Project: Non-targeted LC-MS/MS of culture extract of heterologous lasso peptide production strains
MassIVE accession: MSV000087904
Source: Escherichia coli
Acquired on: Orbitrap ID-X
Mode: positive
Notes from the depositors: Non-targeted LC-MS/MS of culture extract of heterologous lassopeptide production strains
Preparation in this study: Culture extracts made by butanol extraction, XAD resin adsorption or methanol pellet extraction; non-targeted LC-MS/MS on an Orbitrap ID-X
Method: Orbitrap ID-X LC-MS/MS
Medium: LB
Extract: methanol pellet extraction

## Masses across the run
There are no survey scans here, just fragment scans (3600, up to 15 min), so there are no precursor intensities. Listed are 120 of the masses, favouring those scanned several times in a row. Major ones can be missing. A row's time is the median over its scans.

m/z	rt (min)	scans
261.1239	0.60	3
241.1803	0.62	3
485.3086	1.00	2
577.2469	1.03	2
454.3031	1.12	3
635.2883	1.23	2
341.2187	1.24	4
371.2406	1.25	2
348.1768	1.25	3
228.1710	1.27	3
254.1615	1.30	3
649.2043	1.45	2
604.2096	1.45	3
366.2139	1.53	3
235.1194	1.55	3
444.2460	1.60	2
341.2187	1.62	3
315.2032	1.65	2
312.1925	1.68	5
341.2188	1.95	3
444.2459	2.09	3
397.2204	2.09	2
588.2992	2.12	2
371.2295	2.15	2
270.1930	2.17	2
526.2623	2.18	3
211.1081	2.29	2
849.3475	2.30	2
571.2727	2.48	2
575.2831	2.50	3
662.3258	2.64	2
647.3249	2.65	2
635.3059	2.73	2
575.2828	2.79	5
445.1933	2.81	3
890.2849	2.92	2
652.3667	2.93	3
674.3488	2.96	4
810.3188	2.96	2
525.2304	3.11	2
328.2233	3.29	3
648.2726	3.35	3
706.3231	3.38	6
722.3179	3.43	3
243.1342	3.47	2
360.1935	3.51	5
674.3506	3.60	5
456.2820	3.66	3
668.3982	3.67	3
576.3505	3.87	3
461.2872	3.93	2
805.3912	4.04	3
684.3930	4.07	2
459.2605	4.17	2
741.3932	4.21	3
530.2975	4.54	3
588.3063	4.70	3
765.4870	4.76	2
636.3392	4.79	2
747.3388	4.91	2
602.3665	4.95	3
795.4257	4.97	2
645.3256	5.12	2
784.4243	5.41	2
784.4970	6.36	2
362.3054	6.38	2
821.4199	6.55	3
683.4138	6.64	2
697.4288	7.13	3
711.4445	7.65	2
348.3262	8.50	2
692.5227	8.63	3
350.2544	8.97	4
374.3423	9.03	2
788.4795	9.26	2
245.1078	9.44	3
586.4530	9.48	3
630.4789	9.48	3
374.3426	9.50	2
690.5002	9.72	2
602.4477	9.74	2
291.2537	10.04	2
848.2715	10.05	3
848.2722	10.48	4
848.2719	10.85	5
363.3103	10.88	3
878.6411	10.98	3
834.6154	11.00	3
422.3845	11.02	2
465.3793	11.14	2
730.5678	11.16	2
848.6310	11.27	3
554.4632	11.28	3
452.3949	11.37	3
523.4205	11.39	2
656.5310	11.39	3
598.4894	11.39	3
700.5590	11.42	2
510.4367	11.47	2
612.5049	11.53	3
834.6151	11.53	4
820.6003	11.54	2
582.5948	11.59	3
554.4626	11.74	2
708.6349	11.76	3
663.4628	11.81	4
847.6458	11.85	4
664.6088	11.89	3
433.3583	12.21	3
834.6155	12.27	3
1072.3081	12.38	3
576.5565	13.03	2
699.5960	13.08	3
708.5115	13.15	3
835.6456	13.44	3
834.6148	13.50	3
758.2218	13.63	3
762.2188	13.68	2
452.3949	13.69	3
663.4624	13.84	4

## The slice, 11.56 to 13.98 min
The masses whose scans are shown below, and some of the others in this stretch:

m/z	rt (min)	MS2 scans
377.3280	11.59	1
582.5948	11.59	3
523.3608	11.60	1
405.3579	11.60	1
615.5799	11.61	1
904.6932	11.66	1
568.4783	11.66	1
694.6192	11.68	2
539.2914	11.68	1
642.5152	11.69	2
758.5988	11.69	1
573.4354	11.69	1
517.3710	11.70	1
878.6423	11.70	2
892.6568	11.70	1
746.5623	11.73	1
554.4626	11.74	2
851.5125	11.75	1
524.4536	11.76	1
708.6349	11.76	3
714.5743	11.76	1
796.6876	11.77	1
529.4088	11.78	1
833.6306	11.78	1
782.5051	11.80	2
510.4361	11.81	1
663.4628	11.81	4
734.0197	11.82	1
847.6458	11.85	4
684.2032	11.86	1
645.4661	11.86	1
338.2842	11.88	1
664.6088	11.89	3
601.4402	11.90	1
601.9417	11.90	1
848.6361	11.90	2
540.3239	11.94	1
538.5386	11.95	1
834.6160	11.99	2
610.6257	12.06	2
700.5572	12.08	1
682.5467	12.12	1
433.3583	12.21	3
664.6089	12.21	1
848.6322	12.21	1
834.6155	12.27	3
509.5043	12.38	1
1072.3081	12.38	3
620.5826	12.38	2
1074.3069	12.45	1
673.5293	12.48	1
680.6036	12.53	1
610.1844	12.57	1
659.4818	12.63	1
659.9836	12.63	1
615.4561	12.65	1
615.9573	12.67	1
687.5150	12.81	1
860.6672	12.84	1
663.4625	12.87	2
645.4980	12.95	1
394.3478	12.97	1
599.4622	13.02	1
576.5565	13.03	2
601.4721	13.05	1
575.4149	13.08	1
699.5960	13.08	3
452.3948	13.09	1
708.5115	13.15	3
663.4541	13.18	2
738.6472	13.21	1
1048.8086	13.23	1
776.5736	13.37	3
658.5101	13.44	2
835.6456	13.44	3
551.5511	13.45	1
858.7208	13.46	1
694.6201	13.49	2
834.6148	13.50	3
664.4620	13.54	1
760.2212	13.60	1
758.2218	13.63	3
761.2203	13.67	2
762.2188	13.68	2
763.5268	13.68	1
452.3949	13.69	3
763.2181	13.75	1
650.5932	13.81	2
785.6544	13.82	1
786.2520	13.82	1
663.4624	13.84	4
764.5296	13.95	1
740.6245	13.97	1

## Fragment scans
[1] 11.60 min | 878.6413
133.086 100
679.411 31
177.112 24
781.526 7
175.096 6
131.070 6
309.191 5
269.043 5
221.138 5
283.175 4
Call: Best ion formula, uncertain: C43H92NO16+. Estimated probability 0.61.
Structure candidates for C43H88O16 [M+NH4]+, most likely first: CCCCCCCCCCCCCOCCOCCOCCOCCOCCOCCOCCOCCOCCOCCOCCOCCOCCOCCOCCO 32%; none of these 68%

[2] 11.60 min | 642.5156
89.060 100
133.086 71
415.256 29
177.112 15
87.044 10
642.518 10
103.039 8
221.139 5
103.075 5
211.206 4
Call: C33H72NO10+; most likely C33H68O10 as [M+NH4]+. No structure assigned. Estimated probability 0.87.
Structure candidates for C33H68O10 [M+NH4]+, most likely first: CCCCCCCCCCCCCCCOCCOCCOCCOCCOCCOCCOCCOCCOCCO 46%; CCCCCCCCCCCCCC(C)OCCOCCOCCOCCOCCOCCOCCOCCOCCO (in silico) 3%; none of these 51%

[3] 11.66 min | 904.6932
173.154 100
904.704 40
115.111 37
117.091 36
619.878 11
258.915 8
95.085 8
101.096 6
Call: Best ion formula, uncertain: C46H98NO15+. Estimated probability 0.66.
Structure candidates for C46H94O15 [M+NH4]+, most likely first: CCCCOCC(C)OCC(C)OCC(C)OCC(C)OCC(C)OCC(C)OCC(C)OCC(C)OCC(C)OCC(C)OCC(C)OCC(C)OCC(C)OCC(C)O 43%; CCCCOC(C)COC(C)COC(C)COC(C)COC(C)COC(C)COC(C)COC(C)COC(C)COC(C)COC(C)COC(C)COC(C)COC(C)CO 9%; none of these 48%

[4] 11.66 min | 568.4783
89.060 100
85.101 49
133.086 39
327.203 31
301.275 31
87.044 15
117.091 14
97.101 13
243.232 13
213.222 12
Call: Tentatively CCCCCCCCCCCCCCCCOCCOCCOCCOCCOCCOCCOCCO or a related isomer (C30H62O8, [M+NH4]+). Estimated probability 0.51. Likely class: Organooxygen compounds.
Structure candidates for C30H62O8 [M+NH4]+, most likely first: CCCCCCCCCCCCCCCCOCCOCCOCCOCCOCCOCCOCCO 19%; CCCCCCCCCCCCOCCOCCOCCOCCOCCOCCOCCOCCCC 16%; none of these 65%

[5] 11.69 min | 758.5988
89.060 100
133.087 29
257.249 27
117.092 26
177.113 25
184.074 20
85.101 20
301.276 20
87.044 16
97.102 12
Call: Tentatively CCCCCCCCCCCCCCCCCOCCOCCOCCOCCOCCOCCOCCOCCOCCOCCOCCO or a related isomer (C39H80O12, [M+NH4]+). Estimated probability 0.51.

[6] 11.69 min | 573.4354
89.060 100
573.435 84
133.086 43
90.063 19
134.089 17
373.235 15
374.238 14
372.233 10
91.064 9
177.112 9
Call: Appears at about the same time as scan 4, and together they fit one molecule, C30H62O8, as [M+NH4]+ there and [M+Na]+ here. Tentatively CCCCCCCCCCCCCCCCOCCOCCOCCOCCOCCOCCOCCO or a related isomer (C30H62O8, [M+Na]+). Estimated probability 0.51. Likely class: Organooxygen compounds. Another ion of the same compound would help confirm this.

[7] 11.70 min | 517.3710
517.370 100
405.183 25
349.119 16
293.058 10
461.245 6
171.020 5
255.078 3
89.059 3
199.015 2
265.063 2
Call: Composition C26H54NaO8+; not identified further. Another ion of the same compound would help confirm this.

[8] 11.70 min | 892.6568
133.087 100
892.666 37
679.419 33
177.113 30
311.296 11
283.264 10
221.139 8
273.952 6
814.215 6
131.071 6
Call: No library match. No formula scored well. By mass alone: 131.071 C6H11O3+.

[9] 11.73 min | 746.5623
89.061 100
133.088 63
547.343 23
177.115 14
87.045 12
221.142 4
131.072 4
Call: Best ion formula, uncertain: C37H80NO13+.

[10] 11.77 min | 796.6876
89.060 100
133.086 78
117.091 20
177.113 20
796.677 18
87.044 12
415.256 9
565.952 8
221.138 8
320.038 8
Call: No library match. No formula scored well. By mass alone: 133.086 C6H13O3+, 117.091 C6H13O2+, 89.060 C4H9O2+, 87.044 C4H7O2+. Commonly read as 133.086 (polyethylene glycol unit), 89.060 (polyethylene glycol unit), though other structures fit.

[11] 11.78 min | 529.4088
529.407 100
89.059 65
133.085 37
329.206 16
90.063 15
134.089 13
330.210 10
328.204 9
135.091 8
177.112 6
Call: C28H58NaO7+; most likely C28H58O7 as [M+Na]+. No structure assigned. Estimated probability 0.90. Likely class: Organooxygen compounds. Another ion of the same compound would help confirm this.

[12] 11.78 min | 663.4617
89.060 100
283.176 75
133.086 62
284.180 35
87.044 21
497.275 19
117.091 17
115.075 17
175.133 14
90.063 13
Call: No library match. No formula scored well. By mass alone: 133.086 C6H13O3+, 117.091 C6H13O2+, 115.075 C6H11O2+, 89.060 C4H9O2+, 87.044 C4H7O2+. Commonly read as 133.086 (polyethylene glycol unit), 89.060 (polyethylene glycol unit), though other structures fit.

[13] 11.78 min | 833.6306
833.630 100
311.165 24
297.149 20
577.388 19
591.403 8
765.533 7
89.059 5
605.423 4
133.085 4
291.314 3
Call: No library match. No formula scored well. By mass alone: 89.059 C4H9O2+. Commonly read as 89.059 (polyethylene glycol unit), though other structures fit.

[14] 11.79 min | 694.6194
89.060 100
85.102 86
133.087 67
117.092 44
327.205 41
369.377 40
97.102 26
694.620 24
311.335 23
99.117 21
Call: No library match. No formula scored well. By mass alone: 99.117 C7H15+, 97.102 C7H13+, 89.060 C4H9O2+, 85.102 C6H13+. Commonly read as 89.060 (polyethylene glycol unit), though other structures fit.

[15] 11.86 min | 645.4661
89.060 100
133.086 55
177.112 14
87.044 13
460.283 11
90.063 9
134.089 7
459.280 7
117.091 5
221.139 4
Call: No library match. No formula scored well. By mass alone: 133.086 C6H13O3+, 89.060 C4H9O2+, 87.044 C4H7O2+. Commonly read as 133.086 (polyethylene glycol unit), 89.060 (polyethylene glycol unit), though other structures fit.

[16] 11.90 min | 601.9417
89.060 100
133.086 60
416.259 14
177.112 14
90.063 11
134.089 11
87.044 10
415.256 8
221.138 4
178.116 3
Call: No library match. No formula scored well. By mass alone: 133.086 C6H13O3+, 89.060 C4H9O2+, 87.044 C4H7O2+. Commonly read as 133.086 (polyethylene glycol unit), 89.060 (polyethylene glycol unit), though other structures fit.

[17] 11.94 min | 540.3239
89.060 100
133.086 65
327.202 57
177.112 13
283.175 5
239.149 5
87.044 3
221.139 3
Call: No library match. No formula scored well. By mass alone: 133.086 C6H13O3+, 89.060 C4H9O2+. Commonly read as 133.086 (polyethylene glycol unit), 89.060 (polyethylene glycol unit), though other structures fit.

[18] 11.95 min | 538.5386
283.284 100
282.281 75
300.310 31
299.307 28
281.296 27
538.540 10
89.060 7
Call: Composition C34H69N2O2+; not identified further. The selected precursor is its M+1 isotope peak.

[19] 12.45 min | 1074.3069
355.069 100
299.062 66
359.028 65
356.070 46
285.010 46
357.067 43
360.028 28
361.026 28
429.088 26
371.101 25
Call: Likely siloxane background ion. Estimated probability 0.95.

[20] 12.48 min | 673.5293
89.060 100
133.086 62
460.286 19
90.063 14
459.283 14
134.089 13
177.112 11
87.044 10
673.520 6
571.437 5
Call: Best ion formula, uncertain: C34H74NO11+. The selected precursor is its M+1 isotope peak. Estimated probability 0.74.

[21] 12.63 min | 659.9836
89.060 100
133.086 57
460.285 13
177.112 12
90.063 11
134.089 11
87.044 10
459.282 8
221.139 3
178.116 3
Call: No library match. No formula scored well. By mass alone: 133.086 C6H13O3+, 89.060 C4H9O2+, 87.044 C4H7O2+. Commonly read as 133.086 (polyethylene glycol unit), 89.060 (polyethylene glycol unit), though other structures fit.

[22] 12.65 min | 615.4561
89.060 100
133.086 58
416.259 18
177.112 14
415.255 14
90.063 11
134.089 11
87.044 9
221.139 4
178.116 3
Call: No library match. No formula scored well. By mass alone: 133.086 C6H13O3+, 89.060 C4H9O2+, 87.044 C4H7O2+. Commonly read as 133.086 (polyethylene glycol unit), 89.060 (polyethylene glycol unit), though other structures fit.

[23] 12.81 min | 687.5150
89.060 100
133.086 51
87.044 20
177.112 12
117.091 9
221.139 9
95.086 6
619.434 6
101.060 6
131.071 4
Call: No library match. No formula scored well. By mass alone: 133.086 C6H13O3+, 101.060 C5H9O2+, 95.086 C7H11+, 89.060 C4H9O2+, 87.044 C4H7O2+. Commonly read as 133.086 (polyethylene glycol unit), 89.060 (polyethylene glycol unit), though other structures fit.

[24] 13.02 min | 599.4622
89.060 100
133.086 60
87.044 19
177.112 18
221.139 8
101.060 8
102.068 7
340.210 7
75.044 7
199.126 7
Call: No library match. Formula candidates: C33H63N2O7+ 0.13. By mass alone: 133.086 C6H13O3+, 101.060 C5H9O2+, 89.060 C4H9O2+, 87.044 C4H7O2+, 75.044 C3H7O2+. Commonly read as 133.086 (polyethylene glycol unit), 89.060 (polyethylene glycol unit), though other structures fit.

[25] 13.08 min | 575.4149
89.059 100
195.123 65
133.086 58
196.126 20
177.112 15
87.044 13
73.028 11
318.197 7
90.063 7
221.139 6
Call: C29H60NaO9+; most likely C29H60O9 as [M+Na]+. No structure assigned. Estimated probability 0.89. Likely class: Organooxygen compounds. Another ion of the same compound would help confirm this.

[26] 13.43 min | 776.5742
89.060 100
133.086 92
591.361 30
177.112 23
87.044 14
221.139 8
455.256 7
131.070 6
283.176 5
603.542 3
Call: Best ion formula, uncertain: C38H82NO14+. Estimated probability 0.50. Likely class: Organooxygen compounds.
Structure candidates for C38H78O14 [M+NH4]+, most likely first: CCCCCCCCCCCCOCCOCCOCCOCCOCCOCCOCCOCCOCCOCCOCCOCCOCCO 42%; none of these 58%

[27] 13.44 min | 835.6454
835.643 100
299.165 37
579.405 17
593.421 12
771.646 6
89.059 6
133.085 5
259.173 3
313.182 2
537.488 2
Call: Best ion formula, uncertain: C44H92NaO12+. Another ion of the same compound would help confirm this. Estimated probability 0.59.

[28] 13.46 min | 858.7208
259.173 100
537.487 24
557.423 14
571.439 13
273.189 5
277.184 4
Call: Best ion formula, uncertain: C46H100NO12+. Another ion of the same compound would help confirm this. Some main peaks are unassigned, so the spectrum may be mixed.

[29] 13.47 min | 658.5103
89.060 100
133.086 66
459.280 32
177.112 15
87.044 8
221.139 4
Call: C33H72NO11+; most likely C33H68O11 as [M+NH4]+. No structure assigned. Estimated probability 0.78. Likely class: Organooxygen compounds.
Structure candidates for C33H68O11 [M+NH4]+, most likely first: C13-Alcohol-10-ethoxylate, CCCCCCCCCCCCCOCCOCCOCCOCCOCCOCCOCCOCCOCCOCCO 23%; CCCCCCCCCCCC(C)OCCOCCOCCOCCOCCOCCOCCOCCOCCOCCO 20%; CC(C)CCCCCCCCCCOCCOCCOCCOCCOCCOCCOCCOCCOCCOCCO 5%; none of these 52%

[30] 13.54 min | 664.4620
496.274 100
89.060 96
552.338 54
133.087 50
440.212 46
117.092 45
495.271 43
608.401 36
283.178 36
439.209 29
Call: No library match. Formula candidates: C34H66NO11+ 0.16. By mass alone: 117.092 C6H13O2+, 89.060 C4H9O2+. Commonly read as 89.060 (polyethylene glycol unit), though other structures fit.

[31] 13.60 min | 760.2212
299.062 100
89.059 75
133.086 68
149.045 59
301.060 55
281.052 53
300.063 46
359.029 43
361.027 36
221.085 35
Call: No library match. No formula scored well. By mass alone: 133.086 C6H13O3+, 89.059 C4H9O2+. Commonly read as 133.086 (polyethylene glycol unit), 89.059 (polyethylene glycol unit), though other structures fit.

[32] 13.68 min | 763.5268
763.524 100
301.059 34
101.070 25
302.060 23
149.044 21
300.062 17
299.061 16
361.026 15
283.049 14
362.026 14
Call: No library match. No formula scored well. By mass alone: 101.070 C4H9N2O+.

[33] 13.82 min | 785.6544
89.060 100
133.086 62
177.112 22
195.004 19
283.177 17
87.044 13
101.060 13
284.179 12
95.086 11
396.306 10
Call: C42H90NO11+; most likely C42H86O11 as [M+NH4]+. No structure assigned. The selected precursor is its M+1 isotope peak. Estimated probability 0.73.

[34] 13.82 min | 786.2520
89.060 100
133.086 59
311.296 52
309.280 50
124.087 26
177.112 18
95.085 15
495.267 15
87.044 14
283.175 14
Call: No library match. No formula scored well. By mass alone: 133.086 C6H13O3+, 124.087 C6H10N3+, 95.085 C7H11+, 89.060 C4H9O2+, 87.044 C4H7O2+. Commonly read as 133.086 (polyethylene glycol unit), 89.060 (polyethylene glycol unit), though other structures fit.

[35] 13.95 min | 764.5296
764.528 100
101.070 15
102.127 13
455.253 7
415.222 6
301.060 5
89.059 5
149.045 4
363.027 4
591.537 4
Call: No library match. No formula scored well. By mass alone: 149.045 C5H9O5+, 102.127 C6H16N+, 101.070 C4H9N2O+, 89.059 C4H9O2+. Commonly read as 89.059 (polyethylene glycol unit), though other structures fit.

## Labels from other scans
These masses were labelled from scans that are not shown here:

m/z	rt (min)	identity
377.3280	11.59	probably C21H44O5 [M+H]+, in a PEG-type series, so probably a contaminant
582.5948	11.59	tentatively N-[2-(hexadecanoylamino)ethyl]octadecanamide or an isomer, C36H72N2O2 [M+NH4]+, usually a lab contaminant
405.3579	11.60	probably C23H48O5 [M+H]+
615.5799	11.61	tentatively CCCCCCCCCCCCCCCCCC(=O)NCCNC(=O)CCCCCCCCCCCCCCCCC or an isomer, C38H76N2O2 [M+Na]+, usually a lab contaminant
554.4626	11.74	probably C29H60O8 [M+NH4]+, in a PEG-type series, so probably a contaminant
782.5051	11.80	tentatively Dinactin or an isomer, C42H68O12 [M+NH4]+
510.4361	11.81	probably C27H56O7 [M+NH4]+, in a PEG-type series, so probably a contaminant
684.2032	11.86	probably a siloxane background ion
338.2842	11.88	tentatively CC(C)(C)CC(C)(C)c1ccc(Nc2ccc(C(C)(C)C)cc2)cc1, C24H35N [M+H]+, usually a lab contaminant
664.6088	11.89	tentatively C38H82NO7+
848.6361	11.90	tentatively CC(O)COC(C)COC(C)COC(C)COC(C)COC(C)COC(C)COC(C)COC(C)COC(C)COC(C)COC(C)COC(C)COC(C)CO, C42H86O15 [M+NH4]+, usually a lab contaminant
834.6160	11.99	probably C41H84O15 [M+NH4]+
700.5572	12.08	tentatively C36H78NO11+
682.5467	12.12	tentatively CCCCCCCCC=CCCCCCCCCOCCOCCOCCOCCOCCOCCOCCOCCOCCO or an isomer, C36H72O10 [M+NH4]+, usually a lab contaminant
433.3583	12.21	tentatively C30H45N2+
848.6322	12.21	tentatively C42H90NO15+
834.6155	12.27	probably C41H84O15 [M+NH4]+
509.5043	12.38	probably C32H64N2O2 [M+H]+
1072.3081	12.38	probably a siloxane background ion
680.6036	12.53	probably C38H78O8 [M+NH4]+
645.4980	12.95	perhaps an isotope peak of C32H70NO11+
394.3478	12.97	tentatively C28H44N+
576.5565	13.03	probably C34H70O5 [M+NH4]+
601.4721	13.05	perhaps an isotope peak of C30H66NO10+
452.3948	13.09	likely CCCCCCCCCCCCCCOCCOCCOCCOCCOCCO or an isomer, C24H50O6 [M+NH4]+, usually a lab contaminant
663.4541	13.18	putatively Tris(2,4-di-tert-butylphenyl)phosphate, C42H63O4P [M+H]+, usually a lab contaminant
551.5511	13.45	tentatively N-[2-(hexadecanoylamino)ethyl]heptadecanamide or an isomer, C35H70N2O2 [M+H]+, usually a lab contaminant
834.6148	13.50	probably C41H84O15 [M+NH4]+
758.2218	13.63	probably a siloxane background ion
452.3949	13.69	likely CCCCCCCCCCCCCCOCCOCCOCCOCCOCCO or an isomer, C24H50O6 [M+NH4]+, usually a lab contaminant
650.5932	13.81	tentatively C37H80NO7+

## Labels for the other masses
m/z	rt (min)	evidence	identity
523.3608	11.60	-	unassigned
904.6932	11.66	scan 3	tentatively C46H98NO15+
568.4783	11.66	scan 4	tentatively CCCCCCCCCCCCCCCCOCCOCCOCCOCCOCCOCCOCCO or an isomer, C30H62O8 [M+NH4]+, usually a lab contaminant
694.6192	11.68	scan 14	unassigned
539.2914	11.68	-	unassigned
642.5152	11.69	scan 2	probably C33H68O10 [M+NH4]+, in a PEG-type series, so probably a contaminant
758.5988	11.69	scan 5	tentatively CCCCCCCCCCCCCCCCCOCCOCCOCCOCCOCCOCCOCCOCCOCCOCCOCCO or an isomer, C39H80O12 [M+NH4]+, usually a lab contaminant
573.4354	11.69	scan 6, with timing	probably [M+Na]+ of the molecule that gives 568.4783 (tentatively CCCCCCCCCCCCCCCCOCCOCCOCCOCCOCCOCCOCCO or an isomer), usually a lab contaminant
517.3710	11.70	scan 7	probably C26H54NaO8+
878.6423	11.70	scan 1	tentatively C43H92NO16+
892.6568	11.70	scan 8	unassigned
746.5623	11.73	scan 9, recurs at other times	tentatively C37H80NO13+ (perhaps background, or a peak's tail)
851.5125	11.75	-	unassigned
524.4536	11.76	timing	probably [M+NH4]+ of the molecule that gives 529.4088 (C28H58O7)
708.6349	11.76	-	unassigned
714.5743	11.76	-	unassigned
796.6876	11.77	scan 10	unassigned
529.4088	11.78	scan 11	probably C28H58O7 [M+Na]+
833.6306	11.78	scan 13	unassigned
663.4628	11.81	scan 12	unassigned
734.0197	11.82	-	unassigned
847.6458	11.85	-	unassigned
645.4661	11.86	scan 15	unassigned
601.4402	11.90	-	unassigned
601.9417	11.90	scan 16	unassigned
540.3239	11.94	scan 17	unassigned
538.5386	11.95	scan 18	perhaps an isotope peak of C34H69N2O2+
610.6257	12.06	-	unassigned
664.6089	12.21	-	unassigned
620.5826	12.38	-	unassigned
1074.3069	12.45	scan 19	probably a siloxane background ion
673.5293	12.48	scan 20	perhaps an isotope peak of C34H74NO11+
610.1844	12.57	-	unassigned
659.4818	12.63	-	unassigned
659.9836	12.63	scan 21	unassigned
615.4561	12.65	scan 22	unassigned
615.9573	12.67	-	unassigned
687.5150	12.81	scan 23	unassigned
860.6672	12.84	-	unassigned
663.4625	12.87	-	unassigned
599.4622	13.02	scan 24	unassigned
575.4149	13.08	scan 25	probably C29H60O9 [M+Na]+
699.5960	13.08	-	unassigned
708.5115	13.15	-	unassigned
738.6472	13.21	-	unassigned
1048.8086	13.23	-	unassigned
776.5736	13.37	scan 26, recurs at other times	tentatively C38H82NO14+ (perhaps background, or a peak's tail)
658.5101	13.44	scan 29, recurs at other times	probably C33H68O11 [M+NH4]+ (perhaps background, or a peak's tail)
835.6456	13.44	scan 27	tentatively C44H92NaO12+
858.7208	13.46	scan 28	tentatively C46H100NO12+ (the spectrum may be mixed)
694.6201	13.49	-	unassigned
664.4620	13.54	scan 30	unassigned
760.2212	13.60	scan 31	unassigned
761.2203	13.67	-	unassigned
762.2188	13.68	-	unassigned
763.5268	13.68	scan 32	unassigned
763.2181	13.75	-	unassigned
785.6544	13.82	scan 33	perhaps an isotope peak of C42H90NO11+
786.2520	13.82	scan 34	unassigned
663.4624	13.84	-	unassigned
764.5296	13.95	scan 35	unassigned
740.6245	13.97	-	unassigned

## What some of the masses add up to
- At 11.66 min, 2 masses probably come from one molecule, tentatively CCCCCCCCCCCCCCCCOCCOCCOCCOCCOCCOCCOCCO or an isomer (C30H62O8), usually a lab contaminant: 568.4783 [M+NH4]+ and 573.4354 [M+Na]+.
- At 11.78 min, 2 masses probably come from one molecule, C28H58O7: 529.4088 [M+Na]+ and 524.4536 [M+NH4]+.